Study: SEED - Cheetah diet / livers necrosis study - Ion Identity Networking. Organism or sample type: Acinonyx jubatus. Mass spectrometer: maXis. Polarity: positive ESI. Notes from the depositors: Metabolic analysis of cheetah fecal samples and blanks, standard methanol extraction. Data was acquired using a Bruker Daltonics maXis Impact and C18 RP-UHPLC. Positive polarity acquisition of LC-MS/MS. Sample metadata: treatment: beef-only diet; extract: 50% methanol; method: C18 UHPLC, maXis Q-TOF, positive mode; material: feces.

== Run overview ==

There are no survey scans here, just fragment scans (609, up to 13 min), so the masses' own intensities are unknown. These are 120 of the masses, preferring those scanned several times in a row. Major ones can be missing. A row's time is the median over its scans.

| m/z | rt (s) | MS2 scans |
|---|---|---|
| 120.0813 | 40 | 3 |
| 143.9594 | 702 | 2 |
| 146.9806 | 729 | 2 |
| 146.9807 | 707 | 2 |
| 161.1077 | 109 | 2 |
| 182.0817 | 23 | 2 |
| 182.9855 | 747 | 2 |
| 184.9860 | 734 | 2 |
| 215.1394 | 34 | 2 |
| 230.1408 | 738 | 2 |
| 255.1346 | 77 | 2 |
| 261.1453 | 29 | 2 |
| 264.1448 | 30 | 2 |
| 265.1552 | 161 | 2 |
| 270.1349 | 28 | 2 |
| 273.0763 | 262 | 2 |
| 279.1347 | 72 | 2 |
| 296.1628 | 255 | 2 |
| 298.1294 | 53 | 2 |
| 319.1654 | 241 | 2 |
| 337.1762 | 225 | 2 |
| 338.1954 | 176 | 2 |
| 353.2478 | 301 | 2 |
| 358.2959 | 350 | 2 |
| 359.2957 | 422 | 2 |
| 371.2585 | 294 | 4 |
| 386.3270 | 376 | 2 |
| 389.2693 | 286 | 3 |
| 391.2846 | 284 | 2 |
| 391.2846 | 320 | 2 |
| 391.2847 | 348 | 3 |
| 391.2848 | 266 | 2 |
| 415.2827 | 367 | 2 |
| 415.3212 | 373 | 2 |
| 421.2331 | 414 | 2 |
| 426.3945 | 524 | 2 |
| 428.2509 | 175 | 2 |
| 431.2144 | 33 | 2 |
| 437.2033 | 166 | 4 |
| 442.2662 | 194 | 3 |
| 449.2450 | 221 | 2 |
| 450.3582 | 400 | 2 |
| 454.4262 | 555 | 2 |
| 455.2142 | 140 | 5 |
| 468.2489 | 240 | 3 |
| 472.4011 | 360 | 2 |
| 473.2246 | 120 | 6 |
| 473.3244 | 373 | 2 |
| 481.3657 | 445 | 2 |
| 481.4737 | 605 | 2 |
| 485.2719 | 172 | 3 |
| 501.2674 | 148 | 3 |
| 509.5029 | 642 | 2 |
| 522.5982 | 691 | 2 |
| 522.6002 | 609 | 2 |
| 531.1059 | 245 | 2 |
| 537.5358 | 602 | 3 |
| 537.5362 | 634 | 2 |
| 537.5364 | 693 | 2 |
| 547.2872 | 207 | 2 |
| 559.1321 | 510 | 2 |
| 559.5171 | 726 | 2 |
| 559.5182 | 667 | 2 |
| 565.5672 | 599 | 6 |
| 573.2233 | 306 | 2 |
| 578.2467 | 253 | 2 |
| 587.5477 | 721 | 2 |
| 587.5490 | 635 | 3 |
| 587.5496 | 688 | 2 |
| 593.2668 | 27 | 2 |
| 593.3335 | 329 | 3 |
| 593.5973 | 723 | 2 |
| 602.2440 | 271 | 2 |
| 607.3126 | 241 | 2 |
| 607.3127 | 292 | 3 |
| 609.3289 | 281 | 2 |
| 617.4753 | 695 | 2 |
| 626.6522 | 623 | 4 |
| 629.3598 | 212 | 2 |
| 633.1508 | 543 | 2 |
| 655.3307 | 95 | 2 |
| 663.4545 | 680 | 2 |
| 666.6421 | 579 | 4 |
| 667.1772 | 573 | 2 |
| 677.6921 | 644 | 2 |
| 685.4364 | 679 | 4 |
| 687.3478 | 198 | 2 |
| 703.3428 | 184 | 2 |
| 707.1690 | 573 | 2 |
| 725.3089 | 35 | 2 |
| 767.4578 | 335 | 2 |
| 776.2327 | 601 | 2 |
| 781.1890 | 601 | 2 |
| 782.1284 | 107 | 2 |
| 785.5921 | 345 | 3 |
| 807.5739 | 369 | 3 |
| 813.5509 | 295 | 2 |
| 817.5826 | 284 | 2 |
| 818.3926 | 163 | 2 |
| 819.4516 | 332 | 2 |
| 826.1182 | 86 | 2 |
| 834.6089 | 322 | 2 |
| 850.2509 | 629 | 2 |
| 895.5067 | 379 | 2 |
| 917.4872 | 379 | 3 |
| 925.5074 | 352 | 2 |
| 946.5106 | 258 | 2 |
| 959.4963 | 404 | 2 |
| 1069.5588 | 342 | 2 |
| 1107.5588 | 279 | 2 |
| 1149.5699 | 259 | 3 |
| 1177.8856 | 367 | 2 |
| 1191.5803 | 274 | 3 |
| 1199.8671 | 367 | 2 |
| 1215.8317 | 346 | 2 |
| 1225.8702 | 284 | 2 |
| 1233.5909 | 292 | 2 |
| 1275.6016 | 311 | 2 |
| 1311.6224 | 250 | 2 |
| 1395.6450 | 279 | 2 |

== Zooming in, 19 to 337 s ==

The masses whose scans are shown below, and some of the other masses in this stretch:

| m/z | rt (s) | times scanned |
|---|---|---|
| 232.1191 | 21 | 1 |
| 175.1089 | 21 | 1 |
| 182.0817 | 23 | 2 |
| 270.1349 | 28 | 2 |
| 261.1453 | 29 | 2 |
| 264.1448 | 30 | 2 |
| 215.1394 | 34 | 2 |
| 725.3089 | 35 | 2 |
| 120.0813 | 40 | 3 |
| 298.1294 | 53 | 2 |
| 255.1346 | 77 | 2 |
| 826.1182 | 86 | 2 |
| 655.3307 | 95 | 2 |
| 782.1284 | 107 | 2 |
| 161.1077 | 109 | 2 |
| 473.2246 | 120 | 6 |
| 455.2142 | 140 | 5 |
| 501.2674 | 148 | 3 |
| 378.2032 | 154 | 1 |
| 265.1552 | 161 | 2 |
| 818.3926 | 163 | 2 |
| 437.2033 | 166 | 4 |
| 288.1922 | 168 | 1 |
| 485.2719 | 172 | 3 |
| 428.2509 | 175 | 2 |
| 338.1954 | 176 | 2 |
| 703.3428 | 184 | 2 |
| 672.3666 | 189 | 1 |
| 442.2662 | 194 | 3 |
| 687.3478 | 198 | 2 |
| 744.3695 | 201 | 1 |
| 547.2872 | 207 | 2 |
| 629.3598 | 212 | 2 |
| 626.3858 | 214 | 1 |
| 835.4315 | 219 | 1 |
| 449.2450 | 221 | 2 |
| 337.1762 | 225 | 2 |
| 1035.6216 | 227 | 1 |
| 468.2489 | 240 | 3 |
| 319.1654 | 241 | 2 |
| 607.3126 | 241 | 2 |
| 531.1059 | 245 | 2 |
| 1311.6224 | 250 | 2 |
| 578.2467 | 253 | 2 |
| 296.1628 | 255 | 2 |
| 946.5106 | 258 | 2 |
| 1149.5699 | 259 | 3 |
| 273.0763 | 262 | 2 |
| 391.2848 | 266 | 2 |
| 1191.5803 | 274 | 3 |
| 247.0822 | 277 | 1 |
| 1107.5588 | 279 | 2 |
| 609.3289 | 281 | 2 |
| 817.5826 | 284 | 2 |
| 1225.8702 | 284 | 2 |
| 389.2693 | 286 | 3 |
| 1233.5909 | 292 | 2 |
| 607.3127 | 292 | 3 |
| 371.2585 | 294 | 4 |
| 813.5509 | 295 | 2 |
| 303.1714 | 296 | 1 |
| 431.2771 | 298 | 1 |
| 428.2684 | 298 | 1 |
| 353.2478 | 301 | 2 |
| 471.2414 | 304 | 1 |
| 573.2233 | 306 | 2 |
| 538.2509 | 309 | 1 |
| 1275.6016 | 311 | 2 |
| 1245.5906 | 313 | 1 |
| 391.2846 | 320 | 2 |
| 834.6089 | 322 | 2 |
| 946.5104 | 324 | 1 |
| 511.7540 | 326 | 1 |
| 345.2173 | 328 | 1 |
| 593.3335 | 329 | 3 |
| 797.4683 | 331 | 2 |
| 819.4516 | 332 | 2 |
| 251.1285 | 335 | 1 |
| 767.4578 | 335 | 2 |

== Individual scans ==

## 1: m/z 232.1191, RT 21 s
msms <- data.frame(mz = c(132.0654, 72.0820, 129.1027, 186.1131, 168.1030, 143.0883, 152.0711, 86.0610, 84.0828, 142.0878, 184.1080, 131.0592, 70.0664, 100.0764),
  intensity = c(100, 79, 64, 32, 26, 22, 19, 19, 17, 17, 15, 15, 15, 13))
Mass differences fit CH2O2 to 186.1131, CH2O2 + H2O to 168.1030, C6H10O4 to 86.0610, C6H10O5 to 70.0664. Fragments with one fitting formula: 168.1030 C9H14NO2+, 132.0654 C5H10NO3+, 129.1027 C6H13N2O+, 100.0764 C5H10NO+, 86.0610 C4H8NO+. No formula scored well. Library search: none.

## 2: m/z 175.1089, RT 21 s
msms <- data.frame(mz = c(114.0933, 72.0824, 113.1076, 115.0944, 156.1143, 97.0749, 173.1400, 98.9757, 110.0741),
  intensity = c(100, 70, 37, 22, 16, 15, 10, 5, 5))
Fragments with one fitting formula: 113.1076 C6H13N2+. No formula scored well. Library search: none.

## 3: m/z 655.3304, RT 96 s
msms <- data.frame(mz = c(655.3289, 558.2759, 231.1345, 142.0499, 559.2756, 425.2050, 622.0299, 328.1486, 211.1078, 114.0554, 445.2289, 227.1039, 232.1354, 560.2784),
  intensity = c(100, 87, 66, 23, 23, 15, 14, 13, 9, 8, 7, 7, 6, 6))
Likely formula C29H46N6O11 ([M+H]+, ion C29H47N6O11+). Estimated probability 0.94. Class: Carboxylic acids and derivatives.
Structure candidates for C29H46N6O11 [M+H]+, most likely first: CC(C)C(NC(=O)C1CC(O)CN1C(=O)C(NC(=O)C1CC(O)CN1C(=O)C1CC(O)CN1C(=O)C1CCCN1)C(C)O)C(=O)O (in silico), p=0.16 | not listed, p=0.84
Annotated peaks: 655.3289: C29H47N6O11+ (precursor) | 445.2289: C19H33N4O8+ | 231.1345: C10H19N2O4+ | 211.1078: C10H15N2O3+ | 142.0499: C6H8NO3+ | 114.0554: C5H8NO2+

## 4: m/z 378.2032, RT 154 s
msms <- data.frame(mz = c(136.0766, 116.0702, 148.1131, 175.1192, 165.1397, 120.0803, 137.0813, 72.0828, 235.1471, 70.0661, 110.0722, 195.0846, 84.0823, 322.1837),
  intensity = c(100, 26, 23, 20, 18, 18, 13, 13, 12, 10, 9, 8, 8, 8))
Tentatively Tyr-Val-Pro, CC(C)C(NC(=O)C(N)Cc1ccc(O)cc1)C(=O)N1CCCC1C(=O)O or a related isomer (C19H27N3O5, [M+H]+). Estimated probability 0.50. Class: Carboxylic acids and derivatives.
Structure candidates for C19H27N3O5 [M+H]+, most likely first: Tyr-Val-Pro, CC(C)C(NC(=O)C(N)Cc1ccc(O)cc1)C(=O)N1CCCC1C(=O)O, p=0.37 | Val-Tyr-Pro, CC(C)C(N)C(=O)NC(Cc1ccc(O)cc1)C(=O)N1CCCC1C(=O)O, p=0.30 | not listed, p=0.33
Annotated peaks: 165.1397: C10H17N2+ | 148.1131: C10H14N+ | 136.0766: C8H10NO+ | 120.0803: C8H10N+ | 116.0702: C5H10NO2+ | 110.0722: C5H8N3+ | 70.0661: C4H8N+

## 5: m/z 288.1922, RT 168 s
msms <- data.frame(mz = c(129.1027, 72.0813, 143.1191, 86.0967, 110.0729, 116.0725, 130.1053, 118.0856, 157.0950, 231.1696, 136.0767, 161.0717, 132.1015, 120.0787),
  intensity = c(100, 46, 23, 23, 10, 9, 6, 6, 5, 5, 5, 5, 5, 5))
Likely formula C13H25N3O4 ([M+H]+, ion C13H26N3O4+). A better scan would help confirm this. Estimated probability 0.92.
Structure candidates for C13H25N3O4 [M+H]+, most likely first: Gly-Ile-Val, CCC(C)C(NC(=O)CN)C(=O)NC(C(=O)O)C(C)C, p=0.08 | Gly-Leu-Val, CC(C)CC(NC(=O)CN)C(=O)NC(C(=O)O)C(C)C, p=0.05 | Leu-Gly-Val, CC(C)CC(N)C(=O)NCC(=O)NC(C(=O)O)C(C)C, p=0.03 | not listed, p=0.84
Annotated peaks: 143.1191: C7H15N2O+ (C6H11NO3 lost) | 136.0767: C8H10NO+ | 132.1015: C6H14NO2+ (C7H12N2O2 lost) | 129.1027: C6H13N2O+ (C7H13NO3 lost) | 118.0856: C5H12NO2+ (C8H14N2O2 lost) | 86.0967: C5H12N+ | 72.0813: C4H10N+

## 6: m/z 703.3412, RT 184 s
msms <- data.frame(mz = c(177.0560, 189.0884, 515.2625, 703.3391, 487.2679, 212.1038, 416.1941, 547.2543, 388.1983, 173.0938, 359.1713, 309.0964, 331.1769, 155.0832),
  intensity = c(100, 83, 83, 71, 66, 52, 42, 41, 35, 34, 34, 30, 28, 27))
No formula scored well. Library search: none.

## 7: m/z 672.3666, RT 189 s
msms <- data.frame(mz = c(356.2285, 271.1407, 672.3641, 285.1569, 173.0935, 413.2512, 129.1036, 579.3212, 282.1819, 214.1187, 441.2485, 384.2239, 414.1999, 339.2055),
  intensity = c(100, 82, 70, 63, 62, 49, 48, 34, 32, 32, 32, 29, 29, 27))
No formula scored well. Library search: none.

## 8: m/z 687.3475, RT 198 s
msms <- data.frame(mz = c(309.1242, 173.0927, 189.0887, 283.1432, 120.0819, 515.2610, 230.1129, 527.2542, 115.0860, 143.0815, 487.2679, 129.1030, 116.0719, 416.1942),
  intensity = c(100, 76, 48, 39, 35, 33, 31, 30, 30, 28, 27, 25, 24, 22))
Fragments with one fitting formula: 173.0927 C7H13N2O3+, 143.0815 C6H11N2O2+, 129.1030 C6H13N2O+, 120.0819 C8H10N+. Possible markers: 120.0819 (phenylalanine immonium). No formula scored well. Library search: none.

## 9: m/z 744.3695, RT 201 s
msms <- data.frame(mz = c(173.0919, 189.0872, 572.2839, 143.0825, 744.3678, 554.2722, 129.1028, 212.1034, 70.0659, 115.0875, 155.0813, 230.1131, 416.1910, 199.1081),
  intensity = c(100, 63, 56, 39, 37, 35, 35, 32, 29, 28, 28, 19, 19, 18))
Fragments with one fitting formula: 173.0919 C7H13N2O3+, 129.1028 C6H13N2O+, 115.0875 C5H11N2O+, 70.0659 C4H8N+. Possible markers: 70.0659 (proline immonium). No formula scored well. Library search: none.

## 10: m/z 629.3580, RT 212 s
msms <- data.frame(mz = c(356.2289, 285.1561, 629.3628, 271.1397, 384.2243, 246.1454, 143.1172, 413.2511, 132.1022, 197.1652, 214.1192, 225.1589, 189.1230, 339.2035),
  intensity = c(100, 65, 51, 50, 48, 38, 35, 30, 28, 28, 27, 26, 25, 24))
Fragments with one fitting formula: 132.1022 C6H14NO2+. No formula scored well. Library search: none.

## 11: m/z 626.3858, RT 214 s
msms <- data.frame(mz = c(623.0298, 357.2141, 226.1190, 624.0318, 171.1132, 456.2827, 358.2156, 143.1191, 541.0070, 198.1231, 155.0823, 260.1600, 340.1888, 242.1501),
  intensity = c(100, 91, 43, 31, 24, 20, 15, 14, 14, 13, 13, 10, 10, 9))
Fragments with one fitting formula: 171.1132 C8H15N2O2+, 155.0823 C7H11N2O2+. No formula scored well. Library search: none.

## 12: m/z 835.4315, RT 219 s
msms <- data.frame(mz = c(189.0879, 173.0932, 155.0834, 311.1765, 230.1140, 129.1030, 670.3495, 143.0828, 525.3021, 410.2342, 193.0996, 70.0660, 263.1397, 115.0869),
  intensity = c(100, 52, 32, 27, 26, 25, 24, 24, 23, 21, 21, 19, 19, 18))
Best ion formula, uncertain: C40H60N8NaO10+. This ion alone may not settle the call. Estimated probability 0.63.
Annotated peaks: 311.1765: C19H23N2O2+ | 263.1397: C14H19N2O3+ | 173.0932: C7H13N2O3+ | 129.1030: C6H13N2O+ | 115.0869: C5H11N2O+ | 70.0660: C4H8N+

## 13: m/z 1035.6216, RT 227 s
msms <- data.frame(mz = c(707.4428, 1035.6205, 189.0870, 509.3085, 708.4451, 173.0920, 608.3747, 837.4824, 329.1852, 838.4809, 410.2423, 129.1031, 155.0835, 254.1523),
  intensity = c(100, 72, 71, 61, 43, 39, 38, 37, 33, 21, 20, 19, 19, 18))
Best ion formula, uncertain: C48H83N12O13+. Estimated probability 0.58.
Annotated peaks: 1035.6205: C48H83N12O13+ (precursor) | 329.1852: C15H21N8O+ | 189.0870: C7H13N2O4+ | 173.0920: C7H13N2O3+ | 129.1031: C6H13N2O+

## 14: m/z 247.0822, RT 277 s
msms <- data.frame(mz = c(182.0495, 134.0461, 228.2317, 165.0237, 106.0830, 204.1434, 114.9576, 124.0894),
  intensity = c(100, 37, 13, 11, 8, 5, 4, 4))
Ion formula C10H15O7+; adduct and structure open. Possibly formed in the source. Some main peaks are unassigned, so the spectrum may be mixed.

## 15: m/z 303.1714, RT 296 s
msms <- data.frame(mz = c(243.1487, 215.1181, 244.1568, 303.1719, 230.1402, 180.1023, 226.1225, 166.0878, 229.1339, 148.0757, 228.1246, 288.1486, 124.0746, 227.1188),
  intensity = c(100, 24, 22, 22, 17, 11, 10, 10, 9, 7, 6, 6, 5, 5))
Ion formula C17H23N2O3+; adduct and structure open.

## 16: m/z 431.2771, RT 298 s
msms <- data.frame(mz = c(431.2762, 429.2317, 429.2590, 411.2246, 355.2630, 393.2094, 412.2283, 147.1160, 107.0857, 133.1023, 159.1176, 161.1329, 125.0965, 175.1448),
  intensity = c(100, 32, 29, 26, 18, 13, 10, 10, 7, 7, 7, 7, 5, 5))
Ion formula C24H40NaO5+; adduct and structure open.

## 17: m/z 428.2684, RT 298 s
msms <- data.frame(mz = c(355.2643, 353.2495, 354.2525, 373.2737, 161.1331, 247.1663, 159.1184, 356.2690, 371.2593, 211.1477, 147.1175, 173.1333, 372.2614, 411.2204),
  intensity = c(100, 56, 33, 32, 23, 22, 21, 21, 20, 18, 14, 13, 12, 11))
Fragments with one fitting formula: 173.1333 C13H17+, 161.1331 C12H17+, 147.1175 C11H15+. No formula scored well. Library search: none.

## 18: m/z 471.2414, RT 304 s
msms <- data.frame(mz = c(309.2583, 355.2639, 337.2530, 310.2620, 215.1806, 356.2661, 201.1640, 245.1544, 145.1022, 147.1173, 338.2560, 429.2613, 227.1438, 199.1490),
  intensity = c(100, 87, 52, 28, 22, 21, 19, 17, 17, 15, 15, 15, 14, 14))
Likely formula C24H38O7S ([M+H]+, ion C24H39O7S+). Estimated probability 0.85. Class: Steroids and steroid derivatives.
Structure candidates for C24H38O7S [M+H]+, most likely first: CC(CCC(=O)O)C1CCC2C3CCC4CC(OS(=O)(=O)O)CCC4(C)C3CC(=O)C12C (in silico), p=0.13 | not listed, p=0.87
Annotated peaks: 309.2583: C23H33+ | 245.1544: C16H21O2+ | 227.1438: C16H19O+ | 215.1806: C16H23+ | 201.1640: C15H21+ | 199.1490: C15H19+ | 147.1173: C11H15+ | 145.1022: C11H13+

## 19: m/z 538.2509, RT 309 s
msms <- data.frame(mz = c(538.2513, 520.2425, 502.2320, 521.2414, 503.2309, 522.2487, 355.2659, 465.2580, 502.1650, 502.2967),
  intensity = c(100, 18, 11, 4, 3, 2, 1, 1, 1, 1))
Mass differences fit H2O to 520.2425, 2 H2O to 502.2320. Tentative formulas, best first: C23H40NO13+, score 0.82. Top candidate: [M+H]+ of C23H39NO13. If C23H40NO13+: fragment formulas: 520.2425 C23H38NO12+, 502.2320 C23H36NO11+. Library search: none.

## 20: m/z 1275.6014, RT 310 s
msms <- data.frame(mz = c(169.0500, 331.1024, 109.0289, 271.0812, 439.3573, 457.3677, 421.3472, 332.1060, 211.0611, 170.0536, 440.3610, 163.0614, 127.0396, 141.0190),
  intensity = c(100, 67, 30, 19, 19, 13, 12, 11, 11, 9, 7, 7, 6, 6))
[M+H]+ of C61H94O28; probably Soyasaponin Af, CC(=O)OCC1OC(OC2C(O)COC(OC3C(O)C(C)(C)CC4C5=CCC6C7(C)CCC(OC8OC(C(=O)O)C(O)C(O)C8OC8OC(CO)C(O)C(O)C8O)C(C)(CO)C7CCC6(C)C5(C)CCC43C)C2O)C(OC(C)=O)C(OC(C)=O)C1OC(C)=O or a near isomer. Estimated probability 0.78. Class: Organooxygen compounds.
Annotated peaks: 457.3677: C30H49O3+ | 439.3573: C30H47O2+ | 421.3472: C30H45O+ | 331.1024: C14H19O9+ | 271.0812: C12H15O7+ | 211.0611: C10H11O5+ | 169.0500: C8H9O4+ | 163.0614: C6H11O5+ | 141.0190: C6H5O4+ | 127.0396: C6H7O3+ | 109.0289: C6H5O2+

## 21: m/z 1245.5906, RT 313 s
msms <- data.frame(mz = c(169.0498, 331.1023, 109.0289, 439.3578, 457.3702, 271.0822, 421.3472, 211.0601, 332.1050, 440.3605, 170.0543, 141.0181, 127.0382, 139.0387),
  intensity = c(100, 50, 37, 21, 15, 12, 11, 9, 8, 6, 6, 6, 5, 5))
Tentatively Soyasaponin Ah, CC(=O)OCC1OC(OC2C(O)COC(OC3C(O)C(C)(C)CC4C5=CCC6C7(C)CCC(OC8OC(C(=O)O)C(O)C(O)C8OC8OCC(O)C(O)C8O)C(C)(CO)C7CCC6(C)C5(C)CCC43C)C2O)C(OC(C)=O)C(OC(C)=O)C1OC(C)=O or a related isomer (C60H92O27, [M+H]+). Estimated probability 0.69.
Annotated peaks: 457.3702: C30H49O3+ | 439.3578: C30H47O2+ | 421.3472: C30H45O+ | 331.1023: C14H19O9+ | 271.0822: C12H15O7+ | 211.0601: C10H11O5+ | 169.0498: C8H9O4+ | 141.0181: C6H5O4+ | 139.0387: C7H7O3+ | 109.0289: C6H5O2+

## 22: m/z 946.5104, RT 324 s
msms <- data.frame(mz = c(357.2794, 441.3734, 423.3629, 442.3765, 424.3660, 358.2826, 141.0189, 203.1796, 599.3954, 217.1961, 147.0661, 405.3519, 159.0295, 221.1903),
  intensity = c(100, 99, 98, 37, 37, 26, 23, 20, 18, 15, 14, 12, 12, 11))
Fragments with one fitting formula: 141.0189 C6H5O4+. No formula scored well. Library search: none.

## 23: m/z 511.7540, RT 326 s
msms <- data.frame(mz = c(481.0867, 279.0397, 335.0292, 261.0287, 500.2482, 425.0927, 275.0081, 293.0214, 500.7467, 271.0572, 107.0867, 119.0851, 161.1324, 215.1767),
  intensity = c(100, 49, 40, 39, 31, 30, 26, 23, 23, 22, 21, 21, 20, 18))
Fragments with one fitting formula: 161.1324 C12H17+. No formula scored well. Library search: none.

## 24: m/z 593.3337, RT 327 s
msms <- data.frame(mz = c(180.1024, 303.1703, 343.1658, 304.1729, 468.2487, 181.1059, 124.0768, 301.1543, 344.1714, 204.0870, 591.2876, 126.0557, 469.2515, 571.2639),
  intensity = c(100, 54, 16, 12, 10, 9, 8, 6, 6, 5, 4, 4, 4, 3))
[M+H]+ of C33H44N4O6; best candidate, uncertain: Urobilinogen, CCC1=C(C)C(Cc2[nH]c(Cc3[nH]c(CC4NC(=O)C(C)=C4CC)c(C)c3CCC(=O)O)c(CCC(=O)O)c2C)NC1=O. Estimated probability 0.63. Class: Tetrapyrroles and derivatives.
Structure candidates for C33H44N4O6 [M+H]+, most likely first: Urobilinogen, CCC1=C(C)C(Cc2[nH]c(Cc3[nH]c(CC4NC(=O)C(C)=C4CC)c(C)c3CCC(=O)O)c(CCC(=O)O)c2C)NC1=O, p=0.63 | CCC1=C(C)C(Cc2[nH]c(Cc3[nH]c(CC4NC(=O)C(CC)=C4C)c(C)c3CCC(=O)O)c(CCC(=O)O)c2C)NC1=O, p=0.06 | not listed, p=0.31
Annotated peaks: 468.2487: C26H34N3O5+ (C7H11NO lost) | 343.1658: C19H23N2O4+ | 303.1703: C17H23N2O3+ | 301.1543: C17H21N2O3+ | 204.0870: C8H14NO5+ | 180.1024: C10H14NO2+ | 126.0557: C6H8NO2+ | 124.0768: C7H10NO+

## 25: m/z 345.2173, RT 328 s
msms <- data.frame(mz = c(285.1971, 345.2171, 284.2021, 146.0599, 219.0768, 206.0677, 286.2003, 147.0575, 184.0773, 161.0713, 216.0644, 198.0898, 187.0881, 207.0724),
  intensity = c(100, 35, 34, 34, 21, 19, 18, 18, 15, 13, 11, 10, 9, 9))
Likely formula C20H28N2O3 ([M+H]+, ion C20H29N2O3+). Estimated probability 0.85.
Annotated peaks: 345.2171: C20H29N2O3+ (precursor) | 285.1971: C18H25N2O+ (C2H4O2 lost) | 284.2021: C19H26NO+ (CH3NO2 lost) | 219.0768: C11H11N2O3+ (C9H18 lost) | 187.0881: C11H11N2O+ (C9H18O2 lost) | 161.0713: C9H9N2O+ (C11H20O2 lost) | 146.0599: C9H8NO+ (C11H21NO2 lost)

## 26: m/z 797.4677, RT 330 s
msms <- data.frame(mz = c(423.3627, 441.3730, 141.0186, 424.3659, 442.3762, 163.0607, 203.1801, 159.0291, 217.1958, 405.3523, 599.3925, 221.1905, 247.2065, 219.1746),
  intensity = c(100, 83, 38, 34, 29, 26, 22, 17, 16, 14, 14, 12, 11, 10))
Tentatively Soyasaponin III, CC1(C)CC(O)C2(C)CCC3(C)C(=CCC4C5(C)CCC(OC6OC(C(=O)O)C(O)C(O)C6OC6OC(CO)C(O)C(O)C6O)C(C)(CO)C5CCC43C)C2C1 or a related isomer (C42H68O14, [M+H]+). Estimated probability 0.69. Class: Prenol lipids.
Annotated peaks: 441.3730: C30H49O2+ | 423.3627: C30H47O+ | 405.3523: C30H45+ | 247.2065: C17H27O+ | 221.1905: C15H25O+ | 219.1746: C15H23O+ | 217.1958: C16H25+ | 203.1801: C15H23+ | 163.0607: C6H11O5+ | 159.0291: C6H7O5+ | 141.0186: C6H5O4+

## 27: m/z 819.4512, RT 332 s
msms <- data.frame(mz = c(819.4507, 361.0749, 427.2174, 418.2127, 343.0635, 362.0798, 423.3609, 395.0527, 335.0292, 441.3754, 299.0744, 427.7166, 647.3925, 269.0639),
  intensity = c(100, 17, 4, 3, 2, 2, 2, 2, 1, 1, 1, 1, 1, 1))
Appears at about the same time as scan 26, and the two masses fit one molecule, C42H68O14, as [M+H]+ there and [M+Na]+ here. That would make the ion C42H68NaO14+.
Structure candidates for C42H68O14 [M+Na]+, most likely first: Soyasaponin III, CC1(C)CC(O)C2(C)CCC3(C)C(=CCC4C5(C)CCC(OC6OC(C(=O)O)C(O)C(O)C6OC6OC(CO)C(O)C(O)C6O)C(C)(CO)C5CCC43C)C2C1, p=0.35 | CC1(C)CC2C3=CCC4C5(C)CCC(OC6OC(C(=O)O)C(O)C(O)C6OC6OC(CO)C(O)C(O)C6O)C(C)(CO)C5CCC4(C)C3(C)CCC2(C)CC1O, p=0.09 | CC1(C)CCC2(CO)C(O)CC3(C)C(=CCC4C5(C)CCC(OC6OC(C(=O)O)C(O)C(O)C6OC6OC(CO)C(O)C(O)C6O)C(C)(C)C5CCC43C)C2C1, p=0.03 | not listed, p=0.53
Annotated peaks: 819.4507: C42H68NaO14+ (precursor) | 441.3754: C30H49O2+ | 427.2174: C18H35O11+ | 423.3609: C28H48NaO+ | 361.0749: C12H18NaO11+ | 343.0635: C12H16NaO10+ | 299.0744: C11H16NaO8+ | 269.0639: C10H14NaO7+

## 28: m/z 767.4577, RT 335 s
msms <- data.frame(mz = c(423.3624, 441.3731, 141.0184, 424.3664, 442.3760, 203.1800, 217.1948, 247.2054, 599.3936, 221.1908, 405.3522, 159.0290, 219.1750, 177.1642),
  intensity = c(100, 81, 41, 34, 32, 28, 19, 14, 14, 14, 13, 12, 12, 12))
[M+H]+ of C41H66O13; probably Soyasaponin IV, CC1(C)CC(O)C2(C)CCC3(C)C(=CCC4C5(C)CCC(OC6OC(C(=O)O)C(O)C(O)C6OC6OCC(O)C(O)C6O)C(C)(CO)C5CCC43C)C2C1 or a near isomer. Estimated probability 0.85.
Structure candidates for C41H66O13 [M+H]+, most likely first: Soyasaponin IV, CC1(C)CC(O)C2(C)CCC3(C)C(=CCC4C5(C)CCC(OC6OC(C(=O)O)C(O)C(O)C6OC6OCC(O)C(O)C6O)C(C)(CO)C5CCC43C)C2C1, p=0.31 | CC1(C)CC(O)C2(C)CCC3(C)C(=CCC4C5(C)CCC(OC6OC(C(=O)O)C(O)C(O)C6OC6OC(CO)C(O)C6O)C(C)(CO)C5CCC43C)C2C1, p=0.05 | not listed, p=0.64
Annotated peaks: 599.3936: C36H55O7+ (C5H12O6 lost) | 441.3731: C30H49O2+ | 423.3624: C30H47O+ | 405.3522: C30H45+ | 247.2054: C17H27O+ | 221.1908: C15H25O+ | 219.1750: C15H23O+ | 217.1948: C16H25+ | 203.1800: C15H23+ | 177.1642: C13H21+ | 159.0290: C6H7O5+ | 141.0184: C6H5O4+

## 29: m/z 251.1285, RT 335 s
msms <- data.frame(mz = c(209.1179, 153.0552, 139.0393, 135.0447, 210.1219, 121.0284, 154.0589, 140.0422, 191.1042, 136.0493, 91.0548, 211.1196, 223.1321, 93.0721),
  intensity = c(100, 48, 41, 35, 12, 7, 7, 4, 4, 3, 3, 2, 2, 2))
Likely formula C14H18O4 ([M+H]+, ion C14H19O4+). Estimated probability 0.79.
Annotated peaks: 209.1179: C12H17O3+ (C2H2O lost) | 153.0552: C8H9O3+ (C6H10O lost) | 139.0393: C7H7O3+ (C7H12O lost) | 135.0447: C8H7O2+ (C6H12O2 lost) | 121.0284: C7H5O2+ (C7H14O2 lost)

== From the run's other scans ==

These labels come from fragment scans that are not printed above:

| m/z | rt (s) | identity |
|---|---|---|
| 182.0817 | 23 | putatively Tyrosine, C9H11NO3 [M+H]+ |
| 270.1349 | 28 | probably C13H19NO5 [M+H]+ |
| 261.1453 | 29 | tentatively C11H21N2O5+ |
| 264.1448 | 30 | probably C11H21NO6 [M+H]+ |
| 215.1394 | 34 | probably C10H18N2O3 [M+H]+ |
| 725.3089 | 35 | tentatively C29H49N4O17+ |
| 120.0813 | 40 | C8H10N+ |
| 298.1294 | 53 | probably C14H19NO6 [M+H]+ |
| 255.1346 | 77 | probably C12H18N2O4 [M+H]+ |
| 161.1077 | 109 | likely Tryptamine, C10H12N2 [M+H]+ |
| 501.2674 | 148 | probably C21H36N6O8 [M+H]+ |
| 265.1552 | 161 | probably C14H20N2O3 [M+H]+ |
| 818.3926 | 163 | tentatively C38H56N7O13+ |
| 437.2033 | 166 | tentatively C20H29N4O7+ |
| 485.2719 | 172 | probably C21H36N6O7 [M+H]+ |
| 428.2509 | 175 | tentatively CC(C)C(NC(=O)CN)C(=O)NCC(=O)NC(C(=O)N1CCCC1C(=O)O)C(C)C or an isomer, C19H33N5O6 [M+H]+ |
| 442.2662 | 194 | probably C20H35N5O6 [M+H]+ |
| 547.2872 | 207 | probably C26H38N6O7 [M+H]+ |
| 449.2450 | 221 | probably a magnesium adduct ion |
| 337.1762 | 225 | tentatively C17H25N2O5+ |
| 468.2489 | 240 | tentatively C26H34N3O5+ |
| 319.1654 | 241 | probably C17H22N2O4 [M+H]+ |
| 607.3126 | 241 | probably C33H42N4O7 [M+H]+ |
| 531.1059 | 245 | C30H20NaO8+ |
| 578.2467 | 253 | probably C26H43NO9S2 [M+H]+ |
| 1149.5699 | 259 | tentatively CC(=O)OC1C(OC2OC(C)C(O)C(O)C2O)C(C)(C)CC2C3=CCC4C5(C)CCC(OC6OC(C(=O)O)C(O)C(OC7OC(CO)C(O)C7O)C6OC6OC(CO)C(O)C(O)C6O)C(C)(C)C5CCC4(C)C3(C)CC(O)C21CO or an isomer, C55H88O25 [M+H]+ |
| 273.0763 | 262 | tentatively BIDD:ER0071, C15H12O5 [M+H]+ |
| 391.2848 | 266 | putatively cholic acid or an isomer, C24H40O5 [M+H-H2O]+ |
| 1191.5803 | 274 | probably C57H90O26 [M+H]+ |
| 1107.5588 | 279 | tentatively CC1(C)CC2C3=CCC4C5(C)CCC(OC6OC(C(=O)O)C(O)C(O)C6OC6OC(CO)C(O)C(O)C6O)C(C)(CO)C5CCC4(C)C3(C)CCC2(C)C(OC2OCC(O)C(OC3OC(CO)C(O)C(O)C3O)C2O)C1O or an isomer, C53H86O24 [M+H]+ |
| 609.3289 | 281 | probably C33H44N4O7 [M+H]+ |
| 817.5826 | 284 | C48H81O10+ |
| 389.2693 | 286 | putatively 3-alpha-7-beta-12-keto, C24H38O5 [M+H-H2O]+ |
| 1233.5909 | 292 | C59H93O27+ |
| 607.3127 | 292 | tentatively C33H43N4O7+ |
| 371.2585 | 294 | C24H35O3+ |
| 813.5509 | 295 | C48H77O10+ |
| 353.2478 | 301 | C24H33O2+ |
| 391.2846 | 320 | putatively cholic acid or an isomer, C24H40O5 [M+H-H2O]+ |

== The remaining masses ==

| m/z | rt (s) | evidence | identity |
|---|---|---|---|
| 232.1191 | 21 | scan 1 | no label |
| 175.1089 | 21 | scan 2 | no label |
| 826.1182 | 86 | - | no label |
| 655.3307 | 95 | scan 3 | probably C29H46N6O11 [M+H]+ |
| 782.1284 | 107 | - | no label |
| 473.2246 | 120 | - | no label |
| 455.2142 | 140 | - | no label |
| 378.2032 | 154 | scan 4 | tentatively Tyr-Val-Pro or an isomer, C19H27N3O5 [M+H]+ |
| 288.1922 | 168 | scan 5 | probably C13H25N3O4 [M+H]+ |
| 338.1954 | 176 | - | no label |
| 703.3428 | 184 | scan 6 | no label |
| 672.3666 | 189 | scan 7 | no label |
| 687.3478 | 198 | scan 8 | no label |
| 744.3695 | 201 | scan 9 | no label |
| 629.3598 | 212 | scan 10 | no label |
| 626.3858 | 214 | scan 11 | no label |
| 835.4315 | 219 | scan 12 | tentatively C40H60N8NaO10+ |
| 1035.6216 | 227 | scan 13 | tentatively C48H83N12O13+ |
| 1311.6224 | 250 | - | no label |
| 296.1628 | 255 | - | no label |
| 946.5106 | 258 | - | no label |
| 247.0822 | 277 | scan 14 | probably C10H15O7+ (the spectrum may be mixed) |
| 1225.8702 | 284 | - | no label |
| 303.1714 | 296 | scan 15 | probably C17H23N2O3+ |
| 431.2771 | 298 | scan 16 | probably C24H40NaO5+ |
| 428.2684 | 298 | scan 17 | no label |
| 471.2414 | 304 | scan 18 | probably C24H38O7S [M+H]+ |
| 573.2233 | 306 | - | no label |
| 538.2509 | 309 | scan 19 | no label |
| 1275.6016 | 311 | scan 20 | likely Soyasaponin Af or an isomer, C61H94O28 [M+H]+ |
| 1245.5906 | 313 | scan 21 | tentatively Soyasaponin Ah or an isomer, C60H92O27 [M+H]+ |
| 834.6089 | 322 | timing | probably [2M+NH4]+ of the molecule that gives 391.2846 (putatively cholic acid or an isomer) |
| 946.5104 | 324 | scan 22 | no label |
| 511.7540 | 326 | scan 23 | no label |
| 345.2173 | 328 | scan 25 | probably C20H28N2O3 [M+H]+ |
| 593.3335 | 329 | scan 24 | tentatively Urobilinogen, C33H44N4O6 [M+H]+ |
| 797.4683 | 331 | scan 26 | tentatively Soyasaponin III or an isomer, C42H68O14 [M+H]+ |
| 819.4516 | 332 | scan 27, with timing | probably [M+Na]+ of the molecule that gives 797.4683 (tentatively Soyasaponin III or an isomer) |
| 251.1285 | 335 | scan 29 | probably C14H18O4 [M+H]+ |
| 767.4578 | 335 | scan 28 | likely Soyasaponin IV or an isomer, C41H66O13 [M+H]+ |

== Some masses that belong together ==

- At 320 s, 2 masses probably come from one molecule, putatively cholic acid or an isomer (C24H40O5): 391.2846 [M+H-H2O]+ and 834.6089 [2M+NH4]+.
- At 331 s, 2 masses probably come from one molecule, tentatively Soyasaponin III or an isomer (C42H68O14): 797.4683 [M+H]+ and 819.4516 [M+Na]+.